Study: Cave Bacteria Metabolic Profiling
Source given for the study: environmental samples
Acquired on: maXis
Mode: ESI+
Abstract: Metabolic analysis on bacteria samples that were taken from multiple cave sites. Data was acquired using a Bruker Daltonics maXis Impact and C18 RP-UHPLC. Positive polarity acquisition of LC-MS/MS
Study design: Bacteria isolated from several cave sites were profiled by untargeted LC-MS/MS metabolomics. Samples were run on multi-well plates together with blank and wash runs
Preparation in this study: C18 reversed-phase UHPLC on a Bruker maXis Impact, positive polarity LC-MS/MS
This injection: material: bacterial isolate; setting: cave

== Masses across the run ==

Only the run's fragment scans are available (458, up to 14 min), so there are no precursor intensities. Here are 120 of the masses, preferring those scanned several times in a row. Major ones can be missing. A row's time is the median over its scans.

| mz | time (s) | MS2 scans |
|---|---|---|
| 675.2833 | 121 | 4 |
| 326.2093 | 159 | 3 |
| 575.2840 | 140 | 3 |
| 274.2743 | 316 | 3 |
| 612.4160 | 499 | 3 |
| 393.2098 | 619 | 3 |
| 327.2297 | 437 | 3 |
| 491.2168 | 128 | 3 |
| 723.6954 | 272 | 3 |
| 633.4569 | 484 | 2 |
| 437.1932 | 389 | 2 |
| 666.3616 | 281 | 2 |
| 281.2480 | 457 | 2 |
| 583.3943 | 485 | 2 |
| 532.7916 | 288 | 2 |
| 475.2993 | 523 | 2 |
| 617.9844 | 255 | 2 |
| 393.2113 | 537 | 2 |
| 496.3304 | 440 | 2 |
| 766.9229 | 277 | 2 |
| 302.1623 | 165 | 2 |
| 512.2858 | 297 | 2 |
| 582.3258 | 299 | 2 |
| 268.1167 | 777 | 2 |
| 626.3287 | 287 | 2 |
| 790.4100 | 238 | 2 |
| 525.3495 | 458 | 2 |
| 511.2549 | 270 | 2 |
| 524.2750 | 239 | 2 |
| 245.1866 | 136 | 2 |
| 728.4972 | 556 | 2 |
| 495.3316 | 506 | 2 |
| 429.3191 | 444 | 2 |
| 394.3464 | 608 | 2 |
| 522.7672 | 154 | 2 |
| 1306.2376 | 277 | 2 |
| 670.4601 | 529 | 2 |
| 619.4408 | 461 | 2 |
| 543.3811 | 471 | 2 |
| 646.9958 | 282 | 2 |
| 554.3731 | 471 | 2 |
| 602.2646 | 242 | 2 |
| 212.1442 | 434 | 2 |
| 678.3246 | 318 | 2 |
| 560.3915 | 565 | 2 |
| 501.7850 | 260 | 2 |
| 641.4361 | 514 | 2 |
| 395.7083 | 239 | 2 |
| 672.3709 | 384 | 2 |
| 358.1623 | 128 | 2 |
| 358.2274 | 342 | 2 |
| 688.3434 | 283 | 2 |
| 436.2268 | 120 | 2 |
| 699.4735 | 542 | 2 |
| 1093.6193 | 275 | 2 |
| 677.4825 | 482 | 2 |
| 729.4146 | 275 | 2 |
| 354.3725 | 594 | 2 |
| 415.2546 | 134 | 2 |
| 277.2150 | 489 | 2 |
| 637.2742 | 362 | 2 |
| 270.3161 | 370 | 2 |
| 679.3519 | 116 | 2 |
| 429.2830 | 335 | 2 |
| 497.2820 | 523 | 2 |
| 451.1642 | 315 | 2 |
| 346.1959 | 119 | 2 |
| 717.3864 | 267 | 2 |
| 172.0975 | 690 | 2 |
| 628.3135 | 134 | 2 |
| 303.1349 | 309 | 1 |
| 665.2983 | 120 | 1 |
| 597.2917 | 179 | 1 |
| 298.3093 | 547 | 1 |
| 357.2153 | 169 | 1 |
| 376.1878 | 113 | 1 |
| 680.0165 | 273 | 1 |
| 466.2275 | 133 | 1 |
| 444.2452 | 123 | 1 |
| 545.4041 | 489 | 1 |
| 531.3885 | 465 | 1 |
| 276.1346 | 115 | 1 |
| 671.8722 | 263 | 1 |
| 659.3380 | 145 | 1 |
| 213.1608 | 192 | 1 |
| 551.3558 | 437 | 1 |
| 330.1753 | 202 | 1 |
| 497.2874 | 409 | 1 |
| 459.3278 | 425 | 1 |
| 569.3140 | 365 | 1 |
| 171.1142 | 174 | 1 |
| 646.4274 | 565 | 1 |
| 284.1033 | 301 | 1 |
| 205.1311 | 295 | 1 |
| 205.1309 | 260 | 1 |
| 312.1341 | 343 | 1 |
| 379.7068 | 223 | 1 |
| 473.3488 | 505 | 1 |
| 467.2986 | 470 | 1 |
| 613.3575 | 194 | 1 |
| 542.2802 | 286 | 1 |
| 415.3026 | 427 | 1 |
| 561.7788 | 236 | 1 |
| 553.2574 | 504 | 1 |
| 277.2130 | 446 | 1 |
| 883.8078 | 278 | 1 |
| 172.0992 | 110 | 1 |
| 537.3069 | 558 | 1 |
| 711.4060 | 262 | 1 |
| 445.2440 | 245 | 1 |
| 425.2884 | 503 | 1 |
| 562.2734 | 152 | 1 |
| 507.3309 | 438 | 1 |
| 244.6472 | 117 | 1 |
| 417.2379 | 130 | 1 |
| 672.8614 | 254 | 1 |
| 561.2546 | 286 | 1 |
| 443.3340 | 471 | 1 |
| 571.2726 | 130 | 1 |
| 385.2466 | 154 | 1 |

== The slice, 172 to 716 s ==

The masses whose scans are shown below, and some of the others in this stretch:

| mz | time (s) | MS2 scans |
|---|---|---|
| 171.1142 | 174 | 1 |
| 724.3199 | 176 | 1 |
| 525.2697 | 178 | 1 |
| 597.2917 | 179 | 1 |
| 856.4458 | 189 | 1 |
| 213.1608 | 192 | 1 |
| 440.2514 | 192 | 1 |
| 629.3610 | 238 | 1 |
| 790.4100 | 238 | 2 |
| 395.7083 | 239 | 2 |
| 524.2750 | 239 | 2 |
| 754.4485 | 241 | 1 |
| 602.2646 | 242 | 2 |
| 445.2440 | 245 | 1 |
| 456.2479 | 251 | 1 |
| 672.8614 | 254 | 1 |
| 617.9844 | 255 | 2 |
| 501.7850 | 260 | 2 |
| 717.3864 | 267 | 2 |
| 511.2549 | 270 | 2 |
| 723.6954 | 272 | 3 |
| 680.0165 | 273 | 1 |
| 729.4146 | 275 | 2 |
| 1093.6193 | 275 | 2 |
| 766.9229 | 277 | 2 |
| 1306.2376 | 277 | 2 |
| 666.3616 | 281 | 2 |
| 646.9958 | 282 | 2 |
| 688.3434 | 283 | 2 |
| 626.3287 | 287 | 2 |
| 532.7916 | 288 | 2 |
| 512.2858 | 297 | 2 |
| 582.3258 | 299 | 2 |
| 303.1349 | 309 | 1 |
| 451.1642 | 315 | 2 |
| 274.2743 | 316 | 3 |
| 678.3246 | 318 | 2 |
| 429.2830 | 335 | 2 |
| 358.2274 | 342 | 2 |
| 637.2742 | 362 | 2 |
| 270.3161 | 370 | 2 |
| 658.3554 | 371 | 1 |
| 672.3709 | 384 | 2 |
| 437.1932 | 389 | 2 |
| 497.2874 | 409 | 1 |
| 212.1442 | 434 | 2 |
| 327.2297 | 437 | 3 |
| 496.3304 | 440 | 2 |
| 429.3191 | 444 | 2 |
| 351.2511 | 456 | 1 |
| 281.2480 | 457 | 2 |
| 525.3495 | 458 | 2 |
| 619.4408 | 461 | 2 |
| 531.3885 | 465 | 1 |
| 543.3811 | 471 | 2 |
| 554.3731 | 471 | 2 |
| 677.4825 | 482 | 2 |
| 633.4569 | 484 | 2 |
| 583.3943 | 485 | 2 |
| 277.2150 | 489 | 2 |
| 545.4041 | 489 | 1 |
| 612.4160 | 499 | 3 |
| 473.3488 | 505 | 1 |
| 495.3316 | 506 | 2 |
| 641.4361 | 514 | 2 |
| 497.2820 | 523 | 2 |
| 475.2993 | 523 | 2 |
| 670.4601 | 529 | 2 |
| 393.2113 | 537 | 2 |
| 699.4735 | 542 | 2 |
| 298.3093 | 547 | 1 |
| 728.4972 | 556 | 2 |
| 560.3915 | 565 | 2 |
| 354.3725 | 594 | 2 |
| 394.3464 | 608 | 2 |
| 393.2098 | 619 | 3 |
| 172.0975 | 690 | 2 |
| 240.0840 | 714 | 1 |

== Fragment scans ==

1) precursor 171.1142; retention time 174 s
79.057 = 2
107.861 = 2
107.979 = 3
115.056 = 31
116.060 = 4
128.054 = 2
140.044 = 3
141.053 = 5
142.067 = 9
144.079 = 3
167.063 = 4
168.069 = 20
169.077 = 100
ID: Tentative composition C8H15N2O2+. Much of the strong signal is not assigned to this ion.

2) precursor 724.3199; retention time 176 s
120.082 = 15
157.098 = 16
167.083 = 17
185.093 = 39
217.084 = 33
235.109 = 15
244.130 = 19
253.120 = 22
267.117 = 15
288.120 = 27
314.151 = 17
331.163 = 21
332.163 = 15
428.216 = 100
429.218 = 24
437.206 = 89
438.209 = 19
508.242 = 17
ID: Tentative composition C31H46N7O13+.
Peaks:
185.093 = C8H13N2O3+
167.083 = C8H11N2O2+
157.098 = C7H13N2O2+
120.082 = C8H10N+

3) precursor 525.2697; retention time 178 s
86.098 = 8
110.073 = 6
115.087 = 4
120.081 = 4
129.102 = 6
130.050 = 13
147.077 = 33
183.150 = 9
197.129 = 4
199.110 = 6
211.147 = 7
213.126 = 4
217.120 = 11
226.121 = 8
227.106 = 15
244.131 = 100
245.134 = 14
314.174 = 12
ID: Tentative composition C23H37N6O8+.
Peaks:
197.129 = C10H17N2O2+
183.150 = C10H19N2O+
147.077 = C5H11N2O3+
130.050 = C5H8NO3+
129.102 = C6H13N2O+
120.081 = C8H10N+
86.098 = C5H12N+

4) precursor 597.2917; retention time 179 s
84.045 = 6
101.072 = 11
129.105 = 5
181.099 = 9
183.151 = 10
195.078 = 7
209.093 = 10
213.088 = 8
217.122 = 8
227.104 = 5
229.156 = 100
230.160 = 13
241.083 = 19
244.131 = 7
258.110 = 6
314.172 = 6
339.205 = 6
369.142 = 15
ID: Ion C26H41N6O10+, likely [M+H]+ of C26H40N6O10; structure open. This scan alone may not settle the call.
Peaks:
369.142 = C15H21N4O7+
209.093 = C10H13N2O3+
183.151 = C10H19N2O+
101.072 = C4H9N2O+
84.045 = C4H6NO+
Candidates for C26H40N6O10 [M+H]+, with the chance of each:
0.10 CCC(C)C(NC(=O)C1CCCN1C(=O)C(CCC(N)=O)NC(=O)C(CCC(=O)O)NC(=O)C1CCC(=O)N1)C(=O)O (in silico)
0.90 none of these

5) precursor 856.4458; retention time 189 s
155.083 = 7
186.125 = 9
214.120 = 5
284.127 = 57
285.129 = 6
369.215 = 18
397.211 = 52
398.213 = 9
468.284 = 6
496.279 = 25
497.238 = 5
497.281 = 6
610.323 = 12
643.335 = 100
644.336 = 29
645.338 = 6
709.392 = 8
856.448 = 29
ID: Ion C37H62N9O14+, likely [M+H]+ of C37H61N9O14; structure open. This scan alone may not settle the call.
Peaks:
856.448 = precursor
214.120 = C9H16N3O3+
186.125 = C8H16N3O2+
155.083 = C7H11N2O2+

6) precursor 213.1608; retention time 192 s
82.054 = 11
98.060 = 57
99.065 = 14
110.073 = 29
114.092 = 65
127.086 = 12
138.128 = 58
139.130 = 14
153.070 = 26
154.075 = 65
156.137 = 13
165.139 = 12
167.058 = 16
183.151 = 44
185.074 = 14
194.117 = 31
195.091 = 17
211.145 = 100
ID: Composition C11H21N2O2+; not identified further. This scan alone may not settle the call.

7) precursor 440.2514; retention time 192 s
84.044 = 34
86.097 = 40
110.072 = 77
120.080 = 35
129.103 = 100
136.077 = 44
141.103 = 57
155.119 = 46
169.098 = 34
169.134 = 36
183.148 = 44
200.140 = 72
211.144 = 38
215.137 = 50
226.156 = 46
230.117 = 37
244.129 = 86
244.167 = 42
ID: Ion C20H34N5O6+, likely [M+H]+ of C20H33N5O6; structure open. This scan alone may not settle the call.
Peaks:
244.167 = C11H22N3O3+
244.129 = C10H18N3O4+
230.117 = C14H16NO2+
226.156 = C11H20N3O2+
211.144 = C11H19N2O2+
200.140 = C9H18N3O2+
183.148 = C10H19N2O+
169.134 = C9H17N2O+
169.098 = C8H13N2O2+
155.119 = C8H15N2O+
141.103 = C7H13N2O+
136.077 = C8H10NO+
129.103 = C6H13N2O+
120.080 = C8H10N+
110.072 = C5H8N3+
86.097 = C5H12N+
84.044 = C4H6NO+
Candidates for C20H33N5O6 [M+H]+, with the chance of each:
0.07 CCC(C)C(NC(=O)C1CCCN1C(=O)C1CCCN1C(=O)C(N)CC(N)=O)C(=O)O (in silico)
0.05 CC(C)CC(NC(=O)C1CCCN1C(=O)C1CCCN1C(=O)C(N)CC(N)=O)C(=O)O (in silico)
0.88 none of these

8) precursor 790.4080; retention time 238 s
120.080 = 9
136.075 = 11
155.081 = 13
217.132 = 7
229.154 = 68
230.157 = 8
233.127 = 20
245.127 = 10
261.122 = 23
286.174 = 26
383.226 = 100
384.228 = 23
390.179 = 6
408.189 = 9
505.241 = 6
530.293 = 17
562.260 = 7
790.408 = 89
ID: [M+H]+ of C41H55N7O9; probably CCC(C)C(NC(=O)C1CCCN1C(=O)CNC(=O)C1CCCN1C(=O)C(Cc1ccccc1)NC(=O)C1CCCN1C(=O)C(N)Cc1ccc(O)cc1)C(=O)O or a near isomer.
Peaks:
790.408 = precursor
229.154 = C11H21N2O3+
155.081 = C7H11N2O2+
136.075 = C8H10NO+
120.080 = C8H10N+

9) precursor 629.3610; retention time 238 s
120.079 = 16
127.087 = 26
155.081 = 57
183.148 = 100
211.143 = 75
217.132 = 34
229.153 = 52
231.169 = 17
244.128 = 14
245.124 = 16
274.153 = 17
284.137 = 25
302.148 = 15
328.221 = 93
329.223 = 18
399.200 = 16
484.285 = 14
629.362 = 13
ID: Tentatively CCC(C)C(NC(=O)C1CCCN1C(=O)C(Cc1ccccc1)NC(=O)C1CCCN1C(=O)CN)C(=O)NC(C(=O)O)C(C)C or a related isomer (C32H48N6O7, [M+H]+).
Peaks:
629.362 = precursor
484.285 = C27H38N3O5+
245.124 = C9H17N4O4+
231.169 = C11H23N2O3+
229.153 = C11H21N2O3+
211.143 = C11H19N2O2+
155.081 = C7H11N2O2+
127.087 = C6H11N2O+
120.079 = C8H10N+
Candidates for C32H48N6O7 [M+H]+, with the chance of each:
0.33 CCC(C)C(NC(=O)C1CCCN1C(=O)C(Cc1ccccc1)NC(=O)C1CCCN1C(=O)CN)C(=O)NC(C(=O)O)C(C)C
0.04 CC(C)CC(NC(=O)C1CCCN1C(=O)C(Cc1ccccc1)NC(=O)C1CCCN1C(=O)CN)C(=O)NC(C(=O)O)C(C)C (in silico)
0.63 none of these

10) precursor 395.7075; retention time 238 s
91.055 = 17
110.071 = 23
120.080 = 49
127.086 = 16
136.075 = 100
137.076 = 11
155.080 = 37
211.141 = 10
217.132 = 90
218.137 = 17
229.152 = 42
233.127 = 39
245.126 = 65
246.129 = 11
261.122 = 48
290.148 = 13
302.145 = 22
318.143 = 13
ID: No formula scored well. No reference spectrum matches.

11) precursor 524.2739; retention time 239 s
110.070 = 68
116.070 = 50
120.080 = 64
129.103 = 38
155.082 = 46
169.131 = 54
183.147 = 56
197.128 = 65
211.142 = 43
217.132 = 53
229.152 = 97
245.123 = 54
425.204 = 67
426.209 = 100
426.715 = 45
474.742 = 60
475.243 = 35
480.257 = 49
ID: Small ions: 116.070 C5H10NO2+. No formula scored well. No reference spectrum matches.

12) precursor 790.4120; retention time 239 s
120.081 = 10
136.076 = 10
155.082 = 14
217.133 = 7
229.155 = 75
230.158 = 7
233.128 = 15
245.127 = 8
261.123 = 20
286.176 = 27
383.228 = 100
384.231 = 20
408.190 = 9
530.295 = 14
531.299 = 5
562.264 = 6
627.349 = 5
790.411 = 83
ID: [M+H]+ of C41H55N7O9; probably CCC(C)C(NC(=O)C1CCCN1C(=O)CNC(=O)C1CCCN1C(=O)C(Cc1ccccc1)NC(=O)C1CCCN1C(=O)C(N)Cc1ccc(O)cc1)C(=O)O or a near isomer.
Peaks:
790.411 = precursor
261.123 = C14H17N2O3+
233.128 = C13H17N2O2+
229.155 = C11H21N2O3+
217.133 = C13H17N2O+
155.082 = C7H11N2O2+
136.076 = C8H10NO+
120.081 = C8H10N+

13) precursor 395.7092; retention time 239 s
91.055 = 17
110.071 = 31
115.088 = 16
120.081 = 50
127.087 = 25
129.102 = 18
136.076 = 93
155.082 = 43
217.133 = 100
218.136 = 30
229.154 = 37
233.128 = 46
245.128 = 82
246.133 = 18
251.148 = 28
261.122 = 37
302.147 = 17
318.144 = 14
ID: Small ions: 115.088 C5H11N2O+. No formula scored well. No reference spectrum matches.

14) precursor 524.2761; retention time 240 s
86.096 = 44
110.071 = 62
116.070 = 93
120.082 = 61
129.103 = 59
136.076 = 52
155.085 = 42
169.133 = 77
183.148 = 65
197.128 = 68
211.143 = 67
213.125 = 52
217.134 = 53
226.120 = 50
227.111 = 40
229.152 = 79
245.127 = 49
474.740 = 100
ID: Small ions: 116.070 C5H10NO2+, 86.096 C5H12N+. Possible markers: 86.096 (leucine or isoleucine immonium). No formula scored well. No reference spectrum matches.

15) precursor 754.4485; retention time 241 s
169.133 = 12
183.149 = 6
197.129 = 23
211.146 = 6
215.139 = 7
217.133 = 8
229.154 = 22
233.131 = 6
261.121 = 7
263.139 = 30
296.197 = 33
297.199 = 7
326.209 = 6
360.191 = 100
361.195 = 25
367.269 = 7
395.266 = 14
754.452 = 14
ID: Ion C39H60N7O8+, likely [M+H]+ of C39H59N7O8; structure open.
Peaks:
754.452 = precursor
263.139 = C14H19N2O3+
229.154 = C11H21N2O3+
217.133 = C13H17N2O+
215.139 = C10H19N2O3+
211.146 = C11H19N2O2+
197.129 = C10H17N2O2+
183.149 = C10H19N2O+
169.133 = C9H17N2O+
Candidates for C39H59N7O8 [M+H]+, with the chance of each:
0.20 CC(C)C(N)C(=O)N1CCCC1C(=O)NC(C(=O)NC(C(=O)N1CCCC1C(=O)N1CCCC1C(=O)NC(Cc1ccccc1)C(=O)O)C(C)C)C(C)C (in silico)
0.80 none of these

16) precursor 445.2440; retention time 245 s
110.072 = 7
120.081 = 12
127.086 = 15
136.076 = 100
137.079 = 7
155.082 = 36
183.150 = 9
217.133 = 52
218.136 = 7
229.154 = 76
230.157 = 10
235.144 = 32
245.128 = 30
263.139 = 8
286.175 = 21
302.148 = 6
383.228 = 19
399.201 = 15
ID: Precursor loses C2H6O to 399.201. Candidate ion formulas, none certain: C23H33N4O5+ 0.10. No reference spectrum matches.

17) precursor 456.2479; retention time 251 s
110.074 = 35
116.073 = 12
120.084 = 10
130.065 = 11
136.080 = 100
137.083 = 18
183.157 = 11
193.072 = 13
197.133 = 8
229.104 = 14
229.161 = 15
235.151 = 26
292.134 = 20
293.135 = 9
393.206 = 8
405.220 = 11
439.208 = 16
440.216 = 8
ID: Tentative composition C25H34N3O5+. Another ion of the same compound would help confirm this.

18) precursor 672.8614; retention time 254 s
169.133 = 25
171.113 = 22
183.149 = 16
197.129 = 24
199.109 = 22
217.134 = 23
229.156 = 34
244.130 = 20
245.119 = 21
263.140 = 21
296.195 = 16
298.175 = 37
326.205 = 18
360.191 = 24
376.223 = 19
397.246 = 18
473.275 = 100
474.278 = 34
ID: No formula scored well. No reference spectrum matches.

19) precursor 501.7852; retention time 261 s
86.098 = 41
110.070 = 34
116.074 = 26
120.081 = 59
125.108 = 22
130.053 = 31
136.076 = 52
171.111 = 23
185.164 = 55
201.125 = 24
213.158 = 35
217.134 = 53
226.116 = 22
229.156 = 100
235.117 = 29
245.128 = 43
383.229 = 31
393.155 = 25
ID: Small ions: 86.098 C5H12N+. Possible markers: 86.098 (leucine or isoleucine immonium). No formula scored well. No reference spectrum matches.

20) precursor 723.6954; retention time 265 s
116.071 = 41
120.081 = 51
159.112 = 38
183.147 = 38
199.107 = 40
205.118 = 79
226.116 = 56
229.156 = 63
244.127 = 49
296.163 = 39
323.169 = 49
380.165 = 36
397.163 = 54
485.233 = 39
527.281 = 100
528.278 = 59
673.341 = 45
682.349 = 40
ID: Small ions: 116.071 C5H10NO2+. No formula scored well. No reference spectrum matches.

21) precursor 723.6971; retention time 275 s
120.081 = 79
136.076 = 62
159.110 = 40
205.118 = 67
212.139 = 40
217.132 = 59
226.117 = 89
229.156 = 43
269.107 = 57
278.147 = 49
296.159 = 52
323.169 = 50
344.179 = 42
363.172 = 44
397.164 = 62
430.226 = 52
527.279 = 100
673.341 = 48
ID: No formula scored well. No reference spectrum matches.

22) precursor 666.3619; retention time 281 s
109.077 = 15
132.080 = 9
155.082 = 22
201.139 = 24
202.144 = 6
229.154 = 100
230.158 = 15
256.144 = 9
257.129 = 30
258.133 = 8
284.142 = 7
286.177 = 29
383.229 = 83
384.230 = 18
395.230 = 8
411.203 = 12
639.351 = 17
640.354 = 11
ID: Ion C34H48N7O7+, likely [M+H]+ of C34H47N7O7; structure open.
Peaks:
639.351 = C33H47N6O7+
257.129 = C15H17N2O2+
256.144 = C15H18N3O+
229.154 = C11H21N2O3+
201.139 = C13H17N2+
155.082 = C7H11N2O2+
132.080 = C9H10N+
109.077 = C6H9N2+

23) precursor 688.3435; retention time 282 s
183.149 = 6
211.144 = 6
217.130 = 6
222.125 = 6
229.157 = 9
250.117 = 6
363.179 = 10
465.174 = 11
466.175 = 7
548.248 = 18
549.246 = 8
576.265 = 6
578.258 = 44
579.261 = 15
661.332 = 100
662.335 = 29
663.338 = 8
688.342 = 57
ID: Comes out with scan 22, and together they fit one molecule, C34H47N7O7, as [M+H]+ there and [M+Na]+ here. So this ion is probably C34H47N7NaO7+.
Peaks:
688.342 = precursor
661.332 = C33H46N6NaO7+

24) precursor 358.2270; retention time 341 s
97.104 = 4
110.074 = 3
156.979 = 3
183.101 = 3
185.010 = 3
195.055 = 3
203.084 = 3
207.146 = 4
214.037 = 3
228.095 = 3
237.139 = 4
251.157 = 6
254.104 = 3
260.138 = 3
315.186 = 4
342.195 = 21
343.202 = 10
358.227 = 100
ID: Tentative composition C24H28N3+.

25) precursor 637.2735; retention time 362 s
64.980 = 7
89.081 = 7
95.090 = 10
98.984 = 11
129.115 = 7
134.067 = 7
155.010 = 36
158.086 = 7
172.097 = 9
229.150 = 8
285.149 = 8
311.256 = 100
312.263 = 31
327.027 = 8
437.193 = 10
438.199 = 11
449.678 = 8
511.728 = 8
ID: No formula scored well. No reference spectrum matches.

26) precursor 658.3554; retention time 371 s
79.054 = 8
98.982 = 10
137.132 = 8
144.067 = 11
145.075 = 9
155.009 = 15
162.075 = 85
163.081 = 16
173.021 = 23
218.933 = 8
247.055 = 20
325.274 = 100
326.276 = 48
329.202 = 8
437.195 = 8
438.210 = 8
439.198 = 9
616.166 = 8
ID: No formula scored well. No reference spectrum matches.

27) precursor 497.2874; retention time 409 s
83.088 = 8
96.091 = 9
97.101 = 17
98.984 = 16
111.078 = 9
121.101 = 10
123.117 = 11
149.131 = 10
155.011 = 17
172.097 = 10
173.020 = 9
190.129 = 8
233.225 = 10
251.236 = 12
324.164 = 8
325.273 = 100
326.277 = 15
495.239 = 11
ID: Tentatively the lipid LPG 17:1 (C23H45O9P, [M+H]+).
Peaks:
325.273 = C20H37O3+
251.236 = C17H31O+
233.225 = C17H29+
173.020 = C3H10O6P+
123.117 = C9H15+
121.101 = C9H13+
98.984 = H4O4P+
97.101 = C7H13+

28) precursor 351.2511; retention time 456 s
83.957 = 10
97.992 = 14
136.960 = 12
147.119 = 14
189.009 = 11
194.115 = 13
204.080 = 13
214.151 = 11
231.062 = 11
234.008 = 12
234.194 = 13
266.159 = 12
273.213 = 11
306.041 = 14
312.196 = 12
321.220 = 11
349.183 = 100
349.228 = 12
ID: Tentative composition C19H36NaO4+. Another ion of the same compound would help confirm this. Much of the strong signal is not assigned to this ion.

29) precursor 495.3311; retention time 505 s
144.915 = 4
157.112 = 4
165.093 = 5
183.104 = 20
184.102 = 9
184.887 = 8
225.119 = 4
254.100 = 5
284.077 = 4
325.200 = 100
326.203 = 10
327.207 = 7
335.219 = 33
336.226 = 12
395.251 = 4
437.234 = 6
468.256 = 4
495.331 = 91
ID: Tentative composition C26H48NaO7+. Another ion of the same compound would help confirm this.
Peaks:
495.331 = precursor
335.219 = C18H32NaO4+
165.093 = C10H13O2+

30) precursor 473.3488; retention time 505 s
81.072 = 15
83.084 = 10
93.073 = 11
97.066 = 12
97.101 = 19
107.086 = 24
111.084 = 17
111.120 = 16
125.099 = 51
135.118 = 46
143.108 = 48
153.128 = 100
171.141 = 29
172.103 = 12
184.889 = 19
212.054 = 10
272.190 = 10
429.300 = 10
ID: Tentative composition C26H49O7+.
Peaks:
153.128 = C10H17O+
143.108 = C8H15O2+
135.118 = C10H15+
107.086 = C8H11+
97.101 = C7H13+
97.066 = C6H9O+
83.084 = C6H11+

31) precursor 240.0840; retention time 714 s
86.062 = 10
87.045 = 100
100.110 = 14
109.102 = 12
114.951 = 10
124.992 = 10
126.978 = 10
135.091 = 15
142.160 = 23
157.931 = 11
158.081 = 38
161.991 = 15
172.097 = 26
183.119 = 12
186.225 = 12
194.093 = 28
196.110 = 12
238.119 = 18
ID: Tentative composition C9H15NNaO5+. Another ion of the same compound would help confirm this.
Peaks:
172.097 = C8H14NO3+
158.081 = C7H12NO3+
109.102 = C8H13+
100.110 = C6H14N+
87.045 = C4H7O2+
86.062 = C4H8NO+

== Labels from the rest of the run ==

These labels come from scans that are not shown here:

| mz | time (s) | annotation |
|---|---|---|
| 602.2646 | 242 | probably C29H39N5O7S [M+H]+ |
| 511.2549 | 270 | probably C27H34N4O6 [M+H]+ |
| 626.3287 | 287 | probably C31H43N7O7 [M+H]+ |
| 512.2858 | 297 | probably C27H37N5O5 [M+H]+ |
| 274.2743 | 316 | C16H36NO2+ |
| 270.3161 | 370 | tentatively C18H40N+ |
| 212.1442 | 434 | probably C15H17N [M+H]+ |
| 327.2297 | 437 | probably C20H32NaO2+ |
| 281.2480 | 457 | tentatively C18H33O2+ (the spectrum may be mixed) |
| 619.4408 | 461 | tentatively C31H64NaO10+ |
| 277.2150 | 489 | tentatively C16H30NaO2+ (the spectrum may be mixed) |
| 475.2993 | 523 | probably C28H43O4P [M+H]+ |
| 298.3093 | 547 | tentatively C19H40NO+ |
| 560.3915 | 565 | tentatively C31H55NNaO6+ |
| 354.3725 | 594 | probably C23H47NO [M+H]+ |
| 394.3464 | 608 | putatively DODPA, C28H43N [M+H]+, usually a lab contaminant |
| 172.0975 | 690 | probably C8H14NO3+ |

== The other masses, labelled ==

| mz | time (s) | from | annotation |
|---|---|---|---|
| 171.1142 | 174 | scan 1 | tentatively C8H15N2O2+ (the spectrum may be mixed) |
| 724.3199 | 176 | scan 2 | tentatively C31H46N7O13+ |
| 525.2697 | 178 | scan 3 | tentatively C23H37N6O8+ |
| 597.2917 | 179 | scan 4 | probably C26H40N6O10 [M+H]+ |
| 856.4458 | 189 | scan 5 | probably C37H61N9O14 [M+H]+ |
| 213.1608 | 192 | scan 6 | probably C11H21N2O2+ |
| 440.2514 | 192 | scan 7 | probably C20H33N5O6 [M+H]+ |
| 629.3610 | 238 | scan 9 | tentatively CCC(C)C(NC(=O)C1CCCN1C(=O)C(Cc1ccccc1)NC(=O)C1CCCN1C(=O)CN)C(=O)NC(C(=O)O)C(C)C or an isomer, C32H48N6O7 [M+H]+ |
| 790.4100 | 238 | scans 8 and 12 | likely CCC(C)C(NC(=O)C1CCCN1C(=O)CNC(=O)C1CCCN1C(=O)C(Cc1ccccc1)NC(=O)C1CCCN1C(=O)C(N)Cc1ccc(O)cc1)C(=O)O or an isomer, C41H55N7O9 [M+H]+ |
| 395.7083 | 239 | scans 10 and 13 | not assigned |
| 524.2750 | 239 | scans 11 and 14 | not assigned |
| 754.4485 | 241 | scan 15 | probably C39H59N7O8 [M+H]+ |
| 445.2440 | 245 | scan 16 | not assigned |
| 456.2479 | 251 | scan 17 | tentatively C25H34N3O5+ |
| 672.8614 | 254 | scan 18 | not assigned |
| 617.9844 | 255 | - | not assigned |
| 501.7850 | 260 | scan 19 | not assigned |
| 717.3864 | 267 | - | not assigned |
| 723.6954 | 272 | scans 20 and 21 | not assigned |
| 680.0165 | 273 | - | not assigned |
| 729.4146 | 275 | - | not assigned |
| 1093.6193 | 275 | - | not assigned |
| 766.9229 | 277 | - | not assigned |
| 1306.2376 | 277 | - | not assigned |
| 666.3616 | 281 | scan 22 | probably C34H47N7O7 [M+H]+ |
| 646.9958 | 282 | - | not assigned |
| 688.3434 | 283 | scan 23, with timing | probably [M+Na]+ of the molecule that gives 666.3616 (C34H47N7O7) |
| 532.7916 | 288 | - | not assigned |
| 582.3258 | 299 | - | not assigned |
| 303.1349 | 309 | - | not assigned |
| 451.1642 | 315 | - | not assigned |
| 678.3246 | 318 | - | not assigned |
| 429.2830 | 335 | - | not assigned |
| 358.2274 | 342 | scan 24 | tentatively C24H28N3+ |
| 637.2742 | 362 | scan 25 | not assigned |
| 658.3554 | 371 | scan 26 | not assigned |
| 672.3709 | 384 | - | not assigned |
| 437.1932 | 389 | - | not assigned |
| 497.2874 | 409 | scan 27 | tentatively LPG 17:1, C23H45O9P [M+H]+ |
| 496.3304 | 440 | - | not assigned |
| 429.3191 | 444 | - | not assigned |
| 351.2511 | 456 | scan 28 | tentatively C19H36NaO4+ (the spectrum may be mixed) |
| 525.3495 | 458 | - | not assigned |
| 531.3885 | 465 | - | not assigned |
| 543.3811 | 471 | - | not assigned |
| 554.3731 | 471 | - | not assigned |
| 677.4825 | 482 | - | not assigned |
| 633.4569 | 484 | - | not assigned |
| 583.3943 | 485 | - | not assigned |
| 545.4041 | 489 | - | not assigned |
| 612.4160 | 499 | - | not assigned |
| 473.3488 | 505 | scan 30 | tentatively C26H49O7+ |
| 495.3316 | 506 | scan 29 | tentatively C26H48NaO7+ |
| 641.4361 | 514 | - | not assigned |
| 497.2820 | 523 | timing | probably [M+Na]+ of the molecule that gives 475.2993 (C28H43O4P) |
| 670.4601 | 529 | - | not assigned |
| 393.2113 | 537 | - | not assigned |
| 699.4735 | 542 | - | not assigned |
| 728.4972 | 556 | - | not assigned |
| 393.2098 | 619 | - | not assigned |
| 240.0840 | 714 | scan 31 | tentatively C9H15NNaO5+ |

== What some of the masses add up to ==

- At 281 s, 2 masses probably come from one molecule, C34H47N7O7: 666.3616 [M+H]+ and 688.3434 [M+Na]+.
- At 523 s, 2 masses probably come from one molecule, C28H43O4P: 475.2993 [M+H]+ and 497.2820 [M+Na]+.